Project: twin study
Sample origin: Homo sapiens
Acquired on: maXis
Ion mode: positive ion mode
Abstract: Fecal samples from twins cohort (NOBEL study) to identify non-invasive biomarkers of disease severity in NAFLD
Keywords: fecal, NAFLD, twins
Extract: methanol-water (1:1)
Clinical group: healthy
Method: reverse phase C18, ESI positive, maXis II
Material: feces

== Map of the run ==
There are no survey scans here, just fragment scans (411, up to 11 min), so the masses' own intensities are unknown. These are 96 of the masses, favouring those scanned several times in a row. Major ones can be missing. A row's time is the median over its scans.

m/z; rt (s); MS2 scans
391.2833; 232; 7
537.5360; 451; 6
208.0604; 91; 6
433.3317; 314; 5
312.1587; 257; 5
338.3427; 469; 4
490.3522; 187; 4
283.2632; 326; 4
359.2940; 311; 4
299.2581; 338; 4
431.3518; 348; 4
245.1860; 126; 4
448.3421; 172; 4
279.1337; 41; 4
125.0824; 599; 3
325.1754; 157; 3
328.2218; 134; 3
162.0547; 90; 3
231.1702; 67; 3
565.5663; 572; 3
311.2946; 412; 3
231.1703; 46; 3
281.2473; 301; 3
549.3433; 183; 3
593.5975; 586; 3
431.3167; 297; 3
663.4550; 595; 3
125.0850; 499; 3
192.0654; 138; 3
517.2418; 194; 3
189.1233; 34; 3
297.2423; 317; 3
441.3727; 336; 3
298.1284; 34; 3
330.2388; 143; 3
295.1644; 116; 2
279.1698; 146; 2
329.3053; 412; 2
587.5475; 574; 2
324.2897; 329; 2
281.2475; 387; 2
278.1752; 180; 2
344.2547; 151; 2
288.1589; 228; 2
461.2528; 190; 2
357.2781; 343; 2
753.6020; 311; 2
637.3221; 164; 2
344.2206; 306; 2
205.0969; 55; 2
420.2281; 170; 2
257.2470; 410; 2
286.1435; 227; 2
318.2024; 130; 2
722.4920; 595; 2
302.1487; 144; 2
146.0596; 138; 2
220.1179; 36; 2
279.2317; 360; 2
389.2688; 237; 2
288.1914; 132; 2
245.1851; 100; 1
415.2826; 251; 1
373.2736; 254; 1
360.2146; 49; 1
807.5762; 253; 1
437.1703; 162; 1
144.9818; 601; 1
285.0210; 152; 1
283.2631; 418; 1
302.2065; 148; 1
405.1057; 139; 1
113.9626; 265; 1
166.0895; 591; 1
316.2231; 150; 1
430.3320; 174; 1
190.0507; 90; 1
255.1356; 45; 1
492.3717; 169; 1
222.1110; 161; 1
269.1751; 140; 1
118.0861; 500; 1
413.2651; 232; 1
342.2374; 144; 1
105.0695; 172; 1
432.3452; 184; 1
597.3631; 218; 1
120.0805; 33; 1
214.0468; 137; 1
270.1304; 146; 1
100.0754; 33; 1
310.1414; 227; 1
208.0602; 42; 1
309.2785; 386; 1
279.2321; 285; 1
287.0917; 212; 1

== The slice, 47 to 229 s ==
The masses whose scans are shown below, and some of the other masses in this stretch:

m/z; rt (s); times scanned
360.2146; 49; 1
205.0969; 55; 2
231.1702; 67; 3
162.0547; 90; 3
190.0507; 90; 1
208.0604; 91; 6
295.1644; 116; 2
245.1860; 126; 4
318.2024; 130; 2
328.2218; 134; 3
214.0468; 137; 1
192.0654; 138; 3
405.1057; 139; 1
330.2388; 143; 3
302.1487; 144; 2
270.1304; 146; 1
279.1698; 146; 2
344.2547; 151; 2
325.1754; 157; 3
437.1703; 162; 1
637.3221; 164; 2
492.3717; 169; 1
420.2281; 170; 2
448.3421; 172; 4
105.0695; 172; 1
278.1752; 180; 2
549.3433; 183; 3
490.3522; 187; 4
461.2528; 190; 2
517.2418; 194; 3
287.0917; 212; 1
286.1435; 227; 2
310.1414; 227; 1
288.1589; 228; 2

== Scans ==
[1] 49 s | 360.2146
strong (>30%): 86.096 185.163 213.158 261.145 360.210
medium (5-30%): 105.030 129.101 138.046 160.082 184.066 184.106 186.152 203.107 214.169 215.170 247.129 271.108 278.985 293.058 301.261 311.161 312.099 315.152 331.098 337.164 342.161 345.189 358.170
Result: Ion C16H30N3O6+, likely [M+H]+ of C16H29N3O6; structure open. A better scan would help confirm this.
Assigned peaks: m/z 360.210 C16H30N3O6+ (precursor) | m/z 315.152 C14H23N2O6+ loss of C2H7N | m/z 261.145 C11H21N2O5+ loss of C5H9NO | m/z 247.129 C10H19N2O5+ loss of C6H11NO | m/z 213.158 C11H21N2O2+ loss of C5H9NO4 | m/z 203.107 C13H15O2+ | m/z 185.163 C10H21N2O+ loss of C6H9NO5 | m/z 138.046 C11H6+• | m/z 129.101 C6H13N2O+ | m/z 105.030 C2H5N2O3+ | m/z 86.096 C5H12N+
Candidates for C16H29N3O6 [M+H]+, with the chance of each: Leu-Val-Glu, CC(C)CC(N)C(=O)NC(C(=O)NC(CCC(=O)O)C(=O)O)C(C)C: 0.07 | Ile-Val-Glu, CCC(C)C(N)C(=O)NC(C(=O)NC(CCC(=O)O)C(=O)O)C(C)C: 0.06 | something else: 0.87

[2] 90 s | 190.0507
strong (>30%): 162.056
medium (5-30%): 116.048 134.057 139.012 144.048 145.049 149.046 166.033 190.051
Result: Ion formula C10H8NO3+; adduct and structure open. A better scan would help confirm this.

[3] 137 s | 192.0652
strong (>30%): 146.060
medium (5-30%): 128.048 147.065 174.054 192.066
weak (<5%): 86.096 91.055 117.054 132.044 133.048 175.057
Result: Likely (2-oxo-2,3-dihydro-1H-indol-3-yl)acetic acid, O=C(O)CC1C(O)=Nc2ccccc21 (C10H9NO3, [M+H]+). Class: Indoles and derivatives.
Assigned peaks: m/z 192.066 C10H10NO3+ (precursor) | m/z 174.054 C10H8NO2+ loss of H2O | m/z 146.060 C9H8NO+ loss of CH2O2 | m/z 128.048 C9H6N+ loss of CH2O2 + H2O
Candidates for C10H9NO3 [M+H]+, with the chance of each: (2-oxo-2,3-dihydro-1H-indol-3-yl)acetic acid, O=C(O)CC1C(O)=Nc2ccccc21: 0.78 | 4-hydroxy-1,2-dihydroquinoline-2-carboxylic acid, O=C(O)C1C=C(O)c2ccccc2N1: 0.03 | something else: 0.19

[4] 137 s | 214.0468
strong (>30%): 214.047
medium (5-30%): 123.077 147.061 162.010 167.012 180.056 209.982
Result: Elutes with scan 3, and the two masses fit one molecule, C10H9NO3, as [M+H]+ there and [M+Na]+ here. The ion is then C10H9NNaO3+.

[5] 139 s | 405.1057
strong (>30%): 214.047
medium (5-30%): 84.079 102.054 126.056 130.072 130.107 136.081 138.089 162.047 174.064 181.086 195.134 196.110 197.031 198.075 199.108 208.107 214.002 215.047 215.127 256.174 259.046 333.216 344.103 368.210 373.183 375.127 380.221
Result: Comes out with scan 3, and together they fit one molecule, C10H9NO3, as [M+H]+ there and [2M+Na]+ here. Likely (2-oxo-2,3-dihydro-1H-indol-3-yl)acetic acid, O=C(O)CC1C(O)=Nc2ccccc21 (C10H9NO3, [2M+Na]+). Class: Indoles and derivatives. This ion alone may not settle the call.
Assigned peaks: m/z 259.046 C14H8N2NaO2+ loss of C6H10O4 | m/z 215.047 C14H8NaO+ loss of C6H10N2O5 | m/z 214.047 C10H9NNaO3+ loss of C10H9NO3 | m/z 198.075 C9H12NO4+ | m/z 197.031 C9H6N2NaO2+ | m/z 181.086 C10H13O3+ | m/z 102.054 C4H8NO2+

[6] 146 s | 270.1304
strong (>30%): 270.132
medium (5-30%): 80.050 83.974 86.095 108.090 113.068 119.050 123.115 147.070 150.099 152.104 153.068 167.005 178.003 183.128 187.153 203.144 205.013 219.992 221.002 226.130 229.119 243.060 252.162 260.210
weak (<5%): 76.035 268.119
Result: Tentative composition C11H21NNaO5+. This ion alone may not settle the call.

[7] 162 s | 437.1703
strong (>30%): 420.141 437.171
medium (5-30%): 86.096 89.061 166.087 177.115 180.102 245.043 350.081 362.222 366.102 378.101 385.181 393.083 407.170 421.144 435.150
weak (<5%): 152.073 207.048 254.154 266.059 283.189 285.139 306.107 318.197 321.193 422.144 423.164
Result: Tentative composition C24H25N2O6+.

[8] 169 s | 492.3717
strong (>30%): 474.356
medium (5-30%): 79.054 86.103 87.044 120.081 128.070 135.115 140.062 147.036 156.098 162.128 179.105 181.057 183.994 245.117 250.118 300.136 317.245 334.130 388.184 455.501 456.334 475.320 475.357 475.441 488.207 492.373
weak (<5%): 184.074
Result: Tentative composition C26H54NO5S+.
Assigned peaks: m/z 492.373 C26H54NO5S+ (precursor) | m/z 474.356 C26H52NO4S+ loss of H2O | m/z 179.105 C11H15O2+ | m/z 162.128 C11H16N+ | m/z 128.070 C6H10NO2+ | m/z 87.044 C4H7O2+ | m/z 79.054 C6H7+
Candidates for C26H53NO5S [M+H]+, with the chance of each: CCCCCCCCC(C(O)CCCCCCCC(=O)N(CCCC)CCCC)S(=O)(=O)O: 0.44 | something else: 0.56

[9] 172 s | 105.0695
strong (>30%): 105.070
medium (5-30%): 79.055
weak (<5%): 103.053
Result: Ion formula C8H9+; adduct and structure open. A better scan would help confirm this.

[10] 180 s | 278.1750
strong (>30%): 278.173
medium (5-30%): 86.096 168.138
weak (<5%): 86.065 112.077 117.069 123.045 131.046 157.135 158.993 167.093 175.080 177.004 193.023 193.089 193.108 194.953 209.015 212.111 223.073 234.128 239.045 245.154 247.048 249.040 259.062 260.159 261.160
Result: Ion C16H24NO3+, likely [M+H]+ of C16H23NO3; structure open.
Assigned peaks: m/z 278.173 C16H24NO3+ (precursor) | m/z 168.138 C10H18NO+ loss of C6H6O2 | m/z 167.093 C9H13NO2+• | m/z 117.069 C9H9+ loss of C7H15NO3 | m/z 86.096 C5H12N+ loss of C11H12O3
Candidates for C16H23NO3 [M+H]+, with the chance of each: O=C(CCCCc1ccc(O)c(O)c1)N1CCCCC1: 0.21 | something else: 0.79

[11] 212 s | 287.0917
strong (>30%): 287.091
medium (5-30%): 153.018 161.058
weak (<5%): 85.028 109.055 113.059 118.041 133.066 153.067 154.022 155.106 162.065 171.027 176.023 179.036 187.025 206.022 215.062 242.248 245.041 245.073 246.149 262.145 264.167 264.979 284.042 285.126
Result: [M+H]+ of C16H14O5; a weak lead is isosakuranetin, COc1ccc(C2CC(=O)c3c(O)cc(O)cc3O2)cc1 or something close to it. A better scan would help confirm this.
Assigned peaks: m/z 287.091 C16H15O5+ (precursor) | m/z 161.058 C10H9O2+ loss of C6H6O3 | m/z 153.018 C7H5O4+ loss of C9H10O | m/z 113.059 C6H9O2+ loss of C10H6O3 | m/z 85.028 C4H5O2+
Candidates for C16H14O5 [M+H]+, with the chance of each: isosakuranetin, COc1ccc(C2CC(=O)c3c(O)cc(O)cc3O2)cc1: 0.32 | COc1cccc(C2CC(=O)c3c(O)cc(O)cc3O2)c1: 0.19 | 5,7-dihydroxy-2-(2-methoxyphenyl)-2,3-dihydrochromen-4-one, COc1ccccc1C1CC(=O)c2c(O)cc(O)cc2O1: 0.03 | something else: 0.46

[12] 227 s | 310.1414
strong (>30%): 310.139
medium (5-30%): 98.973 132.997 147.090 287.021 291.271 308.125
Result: Ion formula C17H21NNaO3+; adduct and structure open. This ion alone may not settle the call.

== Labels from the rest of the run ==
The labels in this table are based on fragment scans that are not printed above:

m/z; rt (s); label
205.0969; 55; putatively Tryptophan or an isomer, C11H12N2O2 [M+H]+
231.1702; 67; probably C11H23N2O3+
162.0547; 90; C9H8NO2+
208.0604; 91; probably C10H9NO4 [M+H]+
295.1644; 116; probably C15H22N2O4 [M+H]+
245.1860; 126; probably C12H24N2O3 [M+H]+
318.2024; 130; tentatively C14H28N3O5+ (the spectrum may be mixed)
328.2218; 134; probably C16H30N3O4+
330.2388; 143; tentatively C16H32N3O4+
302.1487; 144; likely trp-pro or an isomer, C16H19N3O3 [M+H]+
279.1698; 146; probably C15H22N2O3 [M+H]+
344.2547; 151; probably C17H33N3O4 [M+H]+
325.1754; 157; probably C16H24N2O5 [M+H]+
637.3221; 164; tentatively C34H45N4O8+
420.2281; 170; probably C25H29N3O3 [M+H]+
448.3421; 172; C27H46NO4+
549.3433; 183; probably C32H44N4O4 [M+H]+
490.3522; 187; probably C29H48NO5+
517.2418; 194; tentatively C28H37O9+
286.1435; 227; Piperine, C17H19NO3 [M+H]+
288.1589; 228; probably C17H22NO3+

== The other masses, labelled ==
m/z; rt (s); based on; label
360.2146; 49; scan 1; probably C16H29N3O6 [M+H]+
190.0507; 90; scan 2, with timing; probably [M+H-H2O]+ of the molecule that gives 208.0604 (C10H9NO4)
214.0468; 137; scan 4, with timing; probably [M+Na]+ of the molecule that gives 192.0654 (likely (2-oxo-2,3-dihydro-1H-indol-3-yl)acetic acid)
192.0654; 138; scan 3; likely (2-oxo-2,3-dihydro-1H-indol-3-yl)acetic acid, C10H9NO3 [M+H]+
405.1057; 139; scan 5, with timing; probably [2M+Na]+ of the molecule that gives 192.0654 (likely (2-oxo-2,3-dihydro-1H-indol-3-yl)acetic acid)
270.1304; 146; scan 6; tentatively C11H21NNaO5+
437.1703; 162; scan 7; tentatively C24H25N2O6+
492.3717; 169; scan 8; tentatively C26H54NO5S+
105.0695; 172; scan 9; probably C8H9+
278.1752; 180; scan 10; probably C16H23NO3 [M+H]+
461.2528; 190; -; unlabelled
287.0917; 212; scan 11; tentatively isosakuranetin or an isomer, C16H14O5 [M+H]+
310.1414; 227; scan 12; probably C17H21NNaO3+

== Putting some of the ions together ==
- At 91 s, 2 masses probably come from one molecule, C10H9NO4: 208.0604 [M+H]+ and 190.0507 [M+H-H2O]+.
- At 138 s, 3 masses probably come from one molecule, likely (2-oxo-2,3-dihydro-1H-indol-3-yl)acetic acid (C10H9NO3): 192.0654 [M+H]+, 214.0468 [M+Na]+ and 405.1057 [2M+Na]+.